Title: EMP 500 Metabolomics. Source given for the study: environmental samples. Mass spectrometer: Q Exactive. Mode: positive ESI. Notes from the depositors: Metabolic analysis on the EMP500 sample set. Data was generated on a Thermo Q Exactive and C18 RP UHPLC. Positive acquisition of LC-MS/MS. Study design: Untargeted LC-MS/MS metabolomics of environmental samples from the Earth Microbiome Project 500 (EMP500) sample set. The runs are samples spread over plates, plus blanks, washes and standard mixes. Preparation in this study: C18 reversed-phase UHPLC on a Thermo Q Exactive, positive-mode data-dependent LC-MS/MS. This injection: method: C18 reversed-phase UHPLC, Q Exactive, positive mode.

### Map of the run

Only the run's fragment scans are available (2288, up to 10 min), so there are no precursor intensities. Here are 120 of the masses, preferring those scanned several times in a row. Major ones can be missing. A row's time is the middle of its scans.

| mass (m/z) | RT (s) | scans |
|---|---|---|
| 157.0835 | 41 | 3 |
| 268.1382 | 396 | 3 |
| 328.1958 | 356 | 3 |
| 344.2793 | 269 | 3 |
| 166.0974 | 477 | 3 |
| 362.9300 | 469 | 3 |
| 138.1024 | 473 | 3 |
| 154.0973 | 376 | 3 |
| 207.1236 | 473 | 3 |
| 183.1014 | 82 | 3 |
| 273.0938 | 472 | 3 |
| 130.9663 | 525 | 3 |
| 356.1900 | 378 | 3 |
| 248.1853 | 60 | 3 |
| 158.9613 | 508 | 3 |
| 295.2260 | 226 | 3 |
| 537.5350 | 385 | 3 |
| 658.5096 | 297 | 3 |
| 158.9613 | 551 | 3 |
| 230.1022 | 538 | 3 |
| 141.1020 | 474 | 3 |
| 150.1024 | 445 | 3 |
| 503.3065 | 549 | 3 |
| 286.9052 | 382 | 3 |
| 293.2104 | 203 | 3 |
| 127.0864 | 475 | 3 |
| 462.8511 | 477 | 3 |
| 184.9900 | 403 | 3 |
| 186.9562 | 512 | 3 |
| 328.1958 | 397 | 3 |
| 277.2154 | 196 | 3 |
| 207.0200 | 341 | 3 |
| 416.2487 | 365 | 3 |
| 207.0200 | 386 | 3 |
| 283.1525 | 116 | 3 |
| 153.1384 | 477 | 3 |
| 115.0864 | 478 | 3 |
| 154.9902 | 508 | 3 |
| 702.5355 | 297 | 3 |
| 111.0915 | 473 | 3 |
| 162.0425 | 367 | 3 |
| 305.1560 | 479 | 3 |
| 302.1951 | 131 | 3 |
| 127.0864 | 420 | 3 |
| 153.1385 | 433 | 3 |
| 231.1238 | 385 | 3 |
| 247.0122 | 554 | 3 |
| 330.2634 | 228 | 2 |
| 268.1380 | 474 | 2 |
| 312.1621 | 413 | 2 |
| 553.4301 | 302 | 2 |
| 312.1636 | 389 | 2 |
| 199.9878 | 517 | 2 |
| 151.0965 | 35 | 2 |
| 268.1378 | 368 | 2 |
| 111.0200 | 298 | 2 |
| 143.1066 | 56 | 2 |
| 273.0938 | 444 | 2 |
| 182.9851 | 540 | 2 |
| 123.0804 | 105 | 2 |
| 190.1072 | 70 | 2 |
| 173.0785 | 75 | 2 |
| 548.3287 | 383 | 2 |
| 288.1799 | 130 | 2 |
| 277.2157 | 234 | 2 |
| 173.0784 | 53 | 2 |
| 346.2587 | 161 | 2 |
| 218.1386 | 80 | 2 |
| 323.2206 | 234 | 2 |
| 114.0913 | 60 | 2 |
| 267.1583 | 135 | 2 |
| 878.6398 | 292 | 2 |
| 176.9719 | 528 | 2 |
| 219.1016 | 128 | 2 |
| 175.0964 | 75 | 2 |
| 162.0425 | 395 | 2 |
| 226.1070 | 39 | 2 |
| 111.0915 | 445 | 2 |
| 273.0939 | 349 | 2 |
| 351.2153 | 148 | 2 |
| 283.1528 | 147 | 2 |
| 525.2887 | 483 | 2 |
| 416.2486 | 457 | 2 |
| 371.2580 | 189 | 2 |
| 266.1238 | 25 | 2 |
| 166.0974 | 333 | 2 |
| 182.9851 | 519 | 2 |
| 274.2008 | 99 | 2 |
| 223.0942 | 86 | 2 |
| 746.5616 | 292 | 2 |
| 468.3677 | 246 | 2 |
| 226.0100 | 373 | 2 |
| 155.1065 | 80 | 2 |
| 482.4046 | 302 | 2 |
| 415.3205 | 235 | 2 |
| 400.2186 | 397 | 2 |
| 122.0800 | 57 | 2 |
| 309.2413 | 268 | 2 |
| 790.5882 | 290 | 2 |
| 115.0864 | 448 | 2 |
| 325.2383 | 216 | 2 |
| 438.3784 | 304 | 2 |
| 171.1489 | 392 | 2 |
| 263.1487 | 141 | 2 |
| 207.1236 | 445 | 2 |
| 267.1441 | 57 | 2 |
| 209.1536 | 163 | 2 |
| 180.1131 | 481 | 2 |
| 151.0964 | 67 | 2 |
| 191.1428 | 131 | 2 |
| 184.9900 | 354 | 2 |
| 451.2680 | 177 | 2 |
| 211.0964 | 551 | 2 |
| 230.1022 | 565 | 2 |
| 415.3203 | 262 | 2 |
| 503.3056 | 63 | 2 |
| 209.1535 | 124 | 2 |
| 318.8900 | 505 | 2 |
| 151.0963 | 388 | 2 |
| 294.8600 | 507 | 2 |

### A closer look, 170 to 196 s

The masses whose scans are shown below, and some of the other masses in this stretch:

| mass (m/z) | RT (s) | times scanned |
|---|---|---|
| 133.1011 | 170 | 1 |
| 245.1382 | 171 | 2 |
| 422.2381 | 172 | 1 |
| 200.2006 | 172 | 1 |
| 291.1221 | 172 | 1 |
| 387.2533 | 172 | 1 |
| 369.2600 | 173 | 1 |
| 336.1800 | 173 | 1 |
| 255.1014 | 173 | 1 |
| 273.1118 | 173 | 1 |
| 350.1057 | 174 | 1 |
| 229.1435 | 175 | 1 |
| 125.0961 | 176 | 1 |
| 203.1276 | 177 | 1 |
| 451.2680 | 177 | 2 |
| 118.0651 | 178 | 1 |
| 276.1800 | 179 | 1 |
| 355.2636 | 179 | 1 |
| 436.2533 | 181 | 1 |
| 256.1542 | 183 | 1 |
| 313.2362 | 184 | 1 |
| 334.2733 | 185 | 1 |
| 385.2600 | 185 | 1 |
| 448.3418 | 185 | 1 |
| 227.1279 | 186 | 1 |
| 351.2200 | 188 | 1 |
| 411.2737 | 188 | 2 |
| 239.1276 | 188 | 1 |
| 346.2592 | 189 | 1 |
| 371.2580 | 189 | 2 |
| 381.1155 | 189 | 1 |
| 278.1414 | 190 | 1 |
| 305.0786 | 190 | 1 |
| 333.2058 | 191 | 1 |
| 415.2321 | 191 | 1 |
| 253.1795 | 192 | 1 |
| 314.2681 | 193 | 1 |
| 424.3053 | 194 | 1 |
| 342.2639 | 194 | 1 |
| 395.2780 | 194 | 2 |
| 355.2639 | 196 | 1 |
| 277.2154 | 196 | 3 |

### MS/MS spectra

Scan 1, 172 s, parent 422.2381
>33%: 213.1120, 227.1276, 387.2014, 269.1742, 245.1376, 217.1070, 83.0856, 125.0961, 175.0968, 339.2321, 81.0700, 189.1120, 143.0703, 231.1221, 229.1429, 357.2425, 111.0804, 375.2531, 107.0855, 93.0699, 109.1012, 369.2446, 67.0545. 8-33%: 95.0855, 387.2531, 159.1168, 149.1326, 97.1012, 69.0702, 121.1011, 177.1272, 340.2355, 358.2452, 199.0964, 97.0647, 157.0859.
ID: Tentative composition C19H36NO9+.
Assigned peaks: 387.2014: C19H31O8+ | 269.1742: C15H25O4+ | 245.1376: C12H21O5+ | 231.1221: C11H19O5+ | 229.1429: C12H21O4+ | 227.1276: C12H19O4+ | 217.1070: C10H17O5+ | 213.1120: C11H17O4+ | 199.0964: C10H15O4+ | 189.1120: C9H17O4+ | 177.1272: C12H17O+ | 175.0968: C8H15O4+ | 159.1168: C12H15+ | 157.0859: C8H13O3+ | 149.1326: C11H17+ | 143.0703: C7H11O3+ | 125.0961: C8H13O+ | 121.1011: C9H13+ | 111.0804: C7H11O+ | 109.1012: C8H13+ | 107.0855: C8H11+ | 97.1012: C7H13+ | 97.0647: C6H9O+ | 95.0855: C7H11+ | 93.0699: C7H9+ | 83.0856: C6H11+ | 81.0700: C6H9+ | 69.0702: C5H9+ | 67.0545: C5H7+

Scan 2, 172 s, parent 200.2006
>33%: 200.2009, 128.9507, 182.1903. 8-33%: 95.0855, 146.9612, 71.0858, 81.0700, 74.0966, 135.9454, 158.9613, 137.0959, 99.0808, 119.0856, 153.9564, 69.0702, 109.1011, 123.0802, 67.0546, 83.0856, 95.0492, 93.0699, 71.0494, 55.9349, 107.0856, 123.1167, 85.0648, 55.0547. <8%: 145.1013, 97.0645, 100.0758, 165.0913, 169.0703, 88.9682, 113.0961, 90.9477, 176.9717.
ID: The ion is C12H26NO+. Confidence 0.99.
Assigned peaks: 200.2009: C12H26NO+ precursor | 182.1903: C12H24N+ | 123.1167: C9H15+ | 113.0961: C7H13O+ | 109.1011: C8H13+ | 107.0856: C8H11+ | 100.0758: C5H10NO+ | 99.0808: C6H11O+ | 97.0645: C6H9O+ | 95.0855: C7H11+ | 93.0699: C7H9+ | 85.0648: C5H9O+ | 83.0856: C6H11+ | 81.0700: C6H9+ | 74.0966: C4H12N+ | 71.0858: C5H11+ | 71.0494: C4H7O+ | 69.0702: C5H9+ | 67.0546: C5H7+ | 55.0547: C4H7+

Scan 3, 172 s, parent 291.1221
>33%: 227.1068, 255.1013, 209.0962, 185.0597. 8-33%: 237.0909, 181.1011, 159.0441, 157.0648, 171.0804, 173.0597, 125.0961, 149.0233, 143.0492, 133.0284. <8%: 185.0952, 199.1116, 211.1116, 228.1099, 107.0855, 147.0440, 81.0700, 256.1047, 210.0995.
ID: Ion C16H19O5+, likely [M+H]+ of C16H18O5; structure open. Confidence 0.86.
Assigned peaks: 255.1013: C16H15O3+ | 237.0909: C16H13O2+ | 227.1068: C15H15O2+ | 211.1116: C15H15O+ | 209.0962: C15H13O+ | 199.1116: C14H15O+ | 185.0952: C13H13O+ | 185.0597: C12H9O2+ | 181.1011: C14H13+ | 173.0597: C11H9O2+ | 171.0804: C12H11O+ | 159.0441: C10H7O2+ | 157.0648: C11H9O+ | 149.0233: C8H5O3+ | 147.0440: C9H7O2+ | 143.0492: C10H7O+ | 133.0284: C8H5O2+ | 125.0961: C8H13O+ | 107.0855: C8H11+ | 81.0700: C6H9+

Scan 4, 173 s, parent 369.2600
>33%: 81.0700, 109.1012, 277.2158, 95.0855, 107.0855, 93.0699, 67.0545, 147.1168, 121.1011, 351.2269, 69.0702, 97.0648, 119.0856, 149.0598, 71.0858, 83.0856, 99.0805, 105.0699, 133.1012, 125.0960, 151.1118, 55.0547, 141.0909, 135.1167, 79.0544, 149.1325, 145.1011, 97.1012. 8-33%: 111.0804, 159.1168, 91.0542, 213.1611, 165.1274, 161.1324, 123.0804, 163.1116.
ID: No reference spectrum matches. Formula: undetermined. Fragments with one fitting formula: 165.1274 C11H17O+, 161.1324 C12H17+, 159.1168 C12H15+, 151.1118 C10H15O+, 149.1325 C11H17+, 147.1168 C11H15+, 145.1011 C11H13+, 135.1167 C10H15+, 133.1012 C10H13+, 123.0804 C8H11O+, 121.1011 C9H13+, 119.0856 C9H11+, 111.0804 C7H11O+, 109.1012 C8H13+, 107.0855 C8H11+, 105.0699 C8H9+, 99.0805 C6H11O+, 97.1012 C7H13+, 97.0648 C6H9O+, 95.0855 C7H11+, 93.0699 C7H9+, 91.0542 C7H7+, 83.0856 C6H11+, 81.0700 C6H9+, 79.0544 C6H7+, 71.0858 C5H11+, 69.0702 C5H9+, 67.0545 C5H7+, 55.0547 C4H7+. Commonly read as 91.0542 (benzyl or tropylium), though other structures fit.

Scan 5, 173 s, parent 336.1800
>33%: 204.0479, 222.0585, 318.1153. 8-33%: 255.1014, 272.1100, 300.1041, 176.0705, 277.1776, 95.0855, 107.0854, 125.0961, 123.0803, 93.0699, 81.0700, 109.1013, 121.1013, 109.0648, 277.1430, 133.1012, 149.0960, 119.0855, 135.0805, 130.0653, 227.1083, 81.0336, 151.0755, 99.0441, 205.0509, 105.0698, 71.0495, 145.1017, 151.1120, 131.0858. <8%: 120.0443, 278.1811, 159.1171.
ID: The ion is C18H26NO5+. A better scan would help confirm this.

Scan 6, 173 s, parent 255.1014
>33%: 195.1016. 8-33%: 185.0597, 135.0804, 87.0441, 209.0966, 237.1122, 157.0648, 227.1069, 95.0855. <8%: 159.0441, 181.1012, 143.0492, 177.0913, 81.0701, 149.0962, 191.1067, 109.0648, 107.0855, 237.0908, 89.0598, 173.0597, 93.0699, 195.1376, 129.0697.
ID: The ion is C16H15O3+.

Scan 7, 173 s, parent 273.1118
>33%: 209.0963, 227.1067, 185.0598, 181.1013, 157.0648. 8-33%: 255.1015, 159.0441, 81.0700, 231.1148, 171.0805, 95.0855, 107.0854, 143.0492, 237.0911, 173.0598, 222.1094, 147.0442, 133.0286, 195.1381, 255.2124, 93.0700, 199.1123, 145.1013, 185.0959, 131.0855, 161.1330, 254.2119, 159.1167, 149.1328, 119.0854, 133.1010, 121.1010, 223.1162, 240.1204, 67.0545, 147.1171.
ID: Comes out with scan 3, and the two masses fit one molecule, C16H18O5, as [M+H]+ there and [M+H-H2O]+ here. The ion is then C16H17O4+.
Assigned peaks: 255.1015: C16H15O3+ | 237.0911: C16H13O2+ | 227.1067: C15H15O2+ | 209.0963: C15H13O+ | 199.1123: C14H15O+ | 185.0959: C13H13O+ | 185.0598: C12H9O2+ | 181.1013: C14H13+ | 173.0598: C11H9O2+ | 171.0805: C12H11O+ | 159.1167: C12H15+ | 159.0441: C10H7O2+ | 157.0648: C11H9O+ | 147.0442: C9H7O2+ | 145.1013: C11H13+ | 143.0492: C10H7O+ | 133.1010: C10H13+ | 133.0286: C8H5O2+ | 131.0855: C10H11+ | 121.1010: C9H13+ | 119.0854: C9H11+ | 107.0854: C8H11+ | 95.0855: C7H11+ | 93.0700: C7H9+ | 81.0700: C6H9+ | 67.0545: C5H7+

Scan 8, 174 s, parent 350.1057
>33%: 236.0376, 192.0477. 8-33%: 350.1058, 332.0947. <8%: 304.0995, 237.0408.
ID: Ion C17H20NO5S+, likely [M+H]+ of C17H19NO5S; structure open. Confidence 0.70.
Assigned peaks: 350.1058: C17H20NO5S+ precursor | 332.0947: C17H18NO4S+ | 304.0995: C16H18NO3S+ | 236.0376: C11H10NO3S+ | 192.0477: C10H10NOS+

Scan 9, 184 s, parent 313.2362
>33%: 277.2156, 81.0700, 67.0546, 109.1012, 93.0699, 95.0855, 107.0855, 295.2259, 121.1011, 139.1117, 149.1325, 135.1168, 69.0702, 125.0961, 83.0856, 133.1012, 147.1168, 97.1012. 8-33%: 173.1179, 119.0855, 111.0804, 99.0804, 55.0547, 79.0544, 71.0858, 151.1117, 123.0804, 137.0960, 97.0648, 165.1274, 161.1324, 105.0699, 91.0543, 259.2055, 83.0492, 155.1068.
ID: The ion is C18H33O4+. Confidence 1.00.
Assigned peaks: 295.2259: C18H31O3+ | 277.2156: C18H29O2+ | 259.2055: C18H27O+ | 173.1179: C9H17O3+ | 165.1274: C11H17O+ | 161.1324: C12H17+ | 155.1068: C9H15O2+ | 151.1117: C10H15O+ | 149.1325: C11H17+ | 147.1168: C11H15+ | 139.1117: C9H15O+ | 137.0960: C9H13O+ | 135.1168: C10H15+ | 133.1012: C10H13+ | 125.0961: C8H13O+ | 123.0804: C8H11O+ | 121.1011: C9H13+ | 119.0855: C9H11+ | 111.0804: C7H11O+ | 109.1012: C8H13+ | 107.0855: C8H11+ | 105.0699: C8H9+ | 99.0804: C6H11O+ | 97.1012: C7H13+ | 97.0648: C6H9O+ | 95.0855: C7H11+ | 93.0699: C7H9+ | 91.0543: C7H7+ | 83.0856: C6H11+ | 83.0492: C5H7O+ | 81.0700: C6H9+ | 79.0544: C6H7+ | 71.0858: C5H11+ | 69.0702: C5H9+ | 67.0546: C5H7+ | 55.0547: C4H7+

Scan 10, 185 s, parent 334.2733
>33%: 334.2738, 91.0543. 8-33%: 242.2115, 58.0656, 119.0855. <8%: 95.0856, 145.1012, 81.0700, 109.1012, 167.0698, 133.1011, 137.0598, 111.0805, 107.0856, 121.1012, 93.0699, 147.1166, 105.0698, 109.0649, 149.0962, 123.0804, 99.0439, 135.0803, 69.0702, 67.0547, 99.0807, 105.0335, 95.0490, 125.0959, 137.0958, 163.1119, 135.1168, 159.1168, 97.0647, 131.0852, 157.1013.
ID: Ion C21H36NO2+, likely [M]+ of C21H36NO2; structure open. Confidence 0.87.
Candidates for C21H36NO2 [M]+, with the chance of each: C[N+](C)(CCCCCCCCCCCC(=O)O)Cc1ccccc1 (in silico), p=0.22 | other, p=0.78
Assigned peaks: 334.2738: C21H36NO2+ precursor | 242.2115: C14H28NO2+ | 163.1119: C11H15O+ | 159.1168: C12H15+ | 157.1013: C12H13+ | 149.0962: C10H13O+ | 147.1166: C11H15+ | 145.1012: C11H13+ | 137.0958: C9H13O+ | 137.0598: C8H9O2+ | 135.1168: C10H15+ | 135.0803: C9H11O+ | 133.1011: C10H13+ | 131.0852: C10H11+ | 125.0959: C8H13O+ | 123.0804: C8H11O+ | 121.1012: C9H13+ | 119.0855: C9H11+ | 111.0805: C7H11O+ | 109.1012: C8H13+ | 109.0649: C7H9O+ | 107.0856: C8H11+ | 105.0698: C8H9+ | 105.0335: C7H5O+ | 99.0807: C6H11O+ | 99.0439: C5H7O2+ | 97.0647: C6H9O+ | 95.0856: C7H11+ | 95.0490: C6H7O+ | 93.0699: C7H9+ | 91.0543: C7H7+ | 81.0700: C6H9+ | 69.0702: C5H9+ | 67.0547: C5H7+ | 58.0656: C3H8N+

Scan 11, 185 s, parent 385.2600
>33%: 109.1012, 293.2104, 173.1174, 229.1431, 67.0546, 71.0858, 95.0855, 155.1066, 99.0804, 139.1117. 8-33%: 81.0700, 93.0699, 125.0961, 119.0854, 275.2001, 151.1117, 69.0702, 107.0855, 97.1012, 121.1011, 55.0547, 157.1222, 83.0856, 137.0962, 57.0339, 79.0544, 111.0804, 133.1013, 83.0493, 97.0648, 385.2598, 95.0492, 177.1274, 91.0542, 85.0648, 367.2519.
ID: A weak lead: MG 18:3;O2, C21H36O6, [M+H]+. Confidence 0.61.
Assigned peaks: 385.2598: C21H37O6+ precursor | 293.2104: C18H29O3+ | 275.2001: C18H27O2+ | 229.1431: C12H21O4+ | 177.1274: C12H17O+ | 173.1174: C9H17O3+ | 157.1222: C9H17O2+ | 155.1066: C9H15O2+ | 151.1117: C10H15O+ | 139.1117: C9H15O+ | 137.0962: C9H13O+ | 133.1013: C10H13+ | 125.0961: C8H13O+ | 121.1011: C9H13+ | 119.0854: C9H11+ | 111.0804: C7H11O+ | 109.1012: C8H13+ | 107.0855: C8H11+ | 99.0804: C6H11O+ | 97.1012: C7H13+ | 97.0648: C6H9O+ | 95.0855: C7H11+ | 95.0492: C6H7O+ | 93.0699: C7H9+ | 91.0542: C7H7+ | 85.0648: C5H9O+ | 83.0856: C6H11+ | 83.0493: C5H7O+ | 81.0700: C6H9+ | 79.0544: C6H7+ | 71.0858: C5H11+ | 69.0702: C5H9+ | 67.0546: C5H7+ | 57.0339: C3H5O+ | 55.0547: C4H7+

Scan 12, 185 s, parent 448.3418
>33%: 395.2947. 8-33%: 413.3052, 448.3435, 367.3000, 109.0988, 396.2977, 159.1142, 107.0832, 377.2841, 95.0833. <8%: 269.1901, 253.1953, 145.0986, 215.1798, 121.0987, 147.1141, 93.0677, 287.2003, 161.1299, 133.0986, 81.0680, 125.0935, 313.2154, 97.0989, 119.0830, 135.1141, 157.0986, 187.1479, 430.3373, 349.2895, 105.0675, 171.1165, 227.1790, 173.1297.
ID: The ion is C27H46NO4+. A better scan would help confirm this. Confidence 0.98.
Assigned peaks: 448.3435: C27H46NO4+ precursor | 413.3052: C27H41O3+ | 395.2947: C27H39O2+ | 377.2841: C27H37O+ | 367.3000: C26H39O+ | 349.2895: C26H37+ | 287.2003: C19H27O2+ | 227.1790: C17H23+ | 215.1798: C16H23+ | 187.1479: C14H19+ | 171.1165: C13H15+

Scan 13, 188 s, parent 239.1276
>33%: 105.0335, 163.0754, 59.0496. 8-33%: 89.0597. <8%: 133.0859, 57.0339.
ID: Ion C13H19O4+, likely [M+H]+ of C13H18O4; structure open. Confidence 0.98.
Candidates for C13H18O4 [M+H]+, with the chance of each: 2-[2-(2-methoxyethoxy)ethoxy]-1-phenylethanone, COCCOCCOCC(=O)c1ccccc1, p=0.14 | 1-(2-hydroxypropoxy)propan-2-yl benzoate, CC(O)COCC(C)OC(=O)c1ccccc1, p=0.09 | other, p=0.77
Assigned peaks: 163.0754: C10H11O2+ | 133.0859: C6H13O3+ | 105.0335: C7H5O+ | 89.0597: C4H9O2+ | 59.0496: C3H7O+ | 57.0339: C3H5O+

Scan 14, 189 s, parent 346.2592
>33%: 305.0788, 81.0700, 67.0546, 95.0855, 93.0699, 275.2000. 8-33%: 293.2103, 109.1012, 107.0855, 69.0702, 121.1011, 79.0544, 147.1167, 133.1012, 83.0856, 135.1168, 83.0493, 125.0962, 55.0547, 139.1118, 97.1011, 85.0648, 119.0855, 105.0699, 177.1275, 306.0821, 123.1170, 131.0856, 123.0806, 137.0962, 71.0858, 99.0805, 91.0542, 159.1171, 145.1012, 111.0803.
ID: Ion C18H36NO5+, likely [M+NH4]+ of C18H32O5; structure open. Confidence 0.96.
Assigned peaks: 293.2103: C18H29O3+ | 275.2000: C18H27O2+ | 177.1275: C12H17O+ | 159.1171: C12H15+ | 147.1167: C11H15+ | 145.1012: C11H13+ | 139.1118: C9H15O+ | 137.0962: C9H13O+ | 135.1168: C10H15+ | 133.1012: C10H13+ | 131.0856: C10H11+ | 125.0962: C8H13O+ | 123.1170: C9H15+ | 123.0806: C8H11O+ | 121.1011: C9H13+ | 119.0855: C9H11+ | 111.0803: C7H11O+ | 109.1012: C8H13+ | 107.0855: C8H11+ | 105.0699: C8H9+ | 99.0805: C6H11O+ | 97.1011: C7H13+ | 95.0855: C7H11+ | 93.0699: C7H9+ | 91.0542: C7H7+ | 85.0648: C5H9O+ | 83.0856: C6H11+ | 83.0493: C5H7O+ | 81.0700: C6H9+ | 79.0544: C6H7+ | 71.0858: C5H11+ | 69.0702: C5H9+ | 67.0546: C5H7+ | 55.0547: C4H7+

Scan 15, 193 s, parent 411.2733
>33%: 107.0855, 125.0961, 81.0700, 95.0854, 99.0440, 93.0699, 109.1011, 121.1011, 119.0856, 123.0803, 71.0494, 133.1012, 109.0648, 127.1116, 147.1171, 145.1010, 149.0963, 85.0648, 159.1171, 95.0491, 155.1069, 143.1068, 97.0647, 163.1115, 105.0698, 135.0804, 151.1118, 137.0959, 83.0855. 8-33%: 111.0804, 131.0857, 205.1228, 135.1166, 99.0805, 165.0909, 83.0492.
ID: Ion C23H39O6+, likely [M+H]+ of C23H38O6; structure open. Confidence 0.87.
Assigned peaks: 205.1228: C13H17O2+ | 165.0909: C10H13O2+ | 163.1115: C11H15O+ | 159.1171: C12H15+ | 155.1069: C9H15O2+ | 151.1118: C10H15O+ | 149.0963: C10H13O+ | 147.1171: C11H15+ | 145.1010: C11H13+ | 143.1068: C8H15O2+ | 137.0959: C9H13O+ | 135.1166: C10H15+ | 135.0804: C9H11O+ | 133.1012: C10H13+ | 131.0857: C10H11+ | 127.1116: C8H15O+ | 125.0961: C8H13O+ | 123.0803: C8H11O+ | 121.1011: C9H13+ | 119.0856: C9H11+ | 111.0804: C7H11O+ | 109.1011: C8H13+ | 109.0648: C7H9O+ | 107.0855: C8H11+ | 105.0698: C8H9+ | 99.0805: C6H11O+ | 99.0440: C5H7O2+ | 97.0647: C6H9O+ | 95.0854: C7H11+ | 95.0491: C6H7O+ | 93.0699: C7H9+ | 85.0648: C5H9O+ | 83.0855: C6H11+ | 83.0492: C5H7O+ | 81.0700: C6H9+ | 71.0494: C4H7O+

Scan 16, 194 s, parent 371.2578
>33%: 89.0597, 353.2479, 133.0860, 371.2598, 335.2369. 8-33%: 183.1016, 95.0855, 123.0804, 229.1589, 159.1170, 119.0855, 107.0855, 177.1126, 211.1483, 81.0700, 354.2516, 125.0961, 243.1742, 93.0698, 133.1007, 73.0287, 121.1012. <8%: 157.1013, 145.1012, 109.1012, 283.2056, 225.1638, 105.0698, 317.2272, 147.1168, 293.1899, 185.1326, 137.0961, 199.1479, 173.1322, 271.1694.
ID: The ion is C24H35O3+. May be an in-source fragment. Confidence 1.00.
Assigned peaks: 371.2598: C24H35O3+ precursor | 353.2479: C24H33O2+ | 335.2369: C24H31O+ | 317.2272: C24H29+ | 293.1899: C21H25O+ | 283.2056: C20H27O+ | 271.1694: C18H23O2+ | 243.1742: C17H23O+ | 229.1589: C16H21O+ | 225.1638: C17H21+ | 211.1483: C16H19+ | 199.1479: C15H19+ | 185.1326: C14H17+ | 183.1016: C10H15O3+ | 173.1322: C13H17+ | 159.1170: C12H15+ | 157.1013: C12H13+ | 147.1168: C11H15+ | 145.1012: C11H13+ | 137.0961: C9H13O+ | 133.1007: C10H13+ | 125.0961: C8H13O+ | 123.0804: C8H11O+ | 121.1012: C9H13+ | 119.0855: C9H11+ | 109.1012: C8H13+ | 107.0855: C8H11+ | 105.0698: C8H9+ | 95.0855: C7H11+ | 93.0698: C7H9+ | 81.0700: C6H9+ | 73.0287: C3H5O2+

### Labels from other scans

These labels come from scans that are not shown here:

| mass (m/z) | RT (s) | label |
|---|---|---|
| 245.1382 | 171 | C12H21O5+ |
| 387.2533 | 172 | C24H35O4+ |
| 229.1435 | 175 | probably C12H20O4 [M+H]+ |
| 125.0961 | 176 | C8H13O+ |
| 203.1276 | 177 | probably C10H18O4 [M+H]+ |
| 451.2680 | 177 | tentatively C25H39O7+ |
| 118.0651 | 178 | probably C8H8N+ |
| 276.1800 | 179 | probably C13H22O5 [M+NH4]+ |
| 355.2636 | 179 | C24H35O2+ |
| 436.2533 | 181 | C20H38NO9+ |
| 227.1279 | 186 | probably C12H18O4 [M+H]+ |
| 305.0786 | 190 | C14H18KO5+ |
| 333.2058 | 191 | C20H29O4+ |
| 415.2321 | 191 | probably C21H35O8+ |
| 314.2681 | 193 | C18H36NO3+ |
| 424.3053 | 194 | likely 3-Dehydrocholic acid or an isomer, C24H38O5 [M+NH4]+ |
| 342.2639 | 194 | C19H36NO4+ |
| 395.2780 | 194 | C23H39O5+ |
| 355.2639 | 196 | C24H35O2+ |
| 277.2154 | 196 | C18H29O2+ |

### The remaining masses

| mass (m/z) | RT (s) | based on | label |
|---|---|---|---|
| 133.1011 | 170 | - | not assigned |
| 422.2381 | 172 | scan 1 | tentatively C19H36NO9+ |
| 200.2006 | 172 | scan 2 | C12H26NO+ |
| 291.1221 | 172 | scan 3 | probably C16H18O5 [M+H]+ |
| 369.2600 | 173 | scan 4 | not assigned |
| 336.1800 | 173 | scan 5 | probably C18H26NO5+ |
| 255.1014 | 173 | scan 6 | probably C16H15O3+ |
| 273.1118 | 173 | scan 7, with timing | probably [M+H-H2O]+ of the molecule that gives 291.1221 (C16H18O5) |
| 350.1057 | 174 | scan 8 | probably C17H19NO5S [M+H]+ |
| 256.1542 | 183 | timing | probably [M+NH4]+ of the molecule that gives 239.1276 (C13H18O4) |
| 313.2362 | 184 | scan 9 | C18H33O4+ |
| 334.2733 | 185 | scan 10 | probably C21H36NO2 [M]+ |
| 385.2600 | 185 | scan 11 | tentatively MG 18:3;O2, C21H36O6 [M+H]+ |
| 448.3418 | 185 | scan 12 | probably C27H46NO4+ |
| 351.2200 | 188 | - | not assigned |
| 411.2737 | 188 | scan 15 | probably C23H38O6 [M+H]+ |
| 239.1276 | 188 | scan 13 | probably C13H18O4 [M+H]+ |
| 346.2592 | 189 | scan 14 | probably C18H32O5 [M+NH4]+ |
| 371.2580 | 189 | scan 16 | C24H35O3+ |
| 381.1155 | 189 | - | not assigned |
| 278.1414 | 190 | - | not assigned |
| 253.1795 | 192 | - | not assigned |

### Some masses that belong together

- At 172 s, 2 masses probably come from one molecule, C16H18O5: 291.1221 [M+H]+ and 273.1118 [M+H-H2O]+.
- At 188 s, 2 masses probably come from one molecule, C13H18O4: 239.1276 [M+H]+ and 256.1542 [M+NH4]+.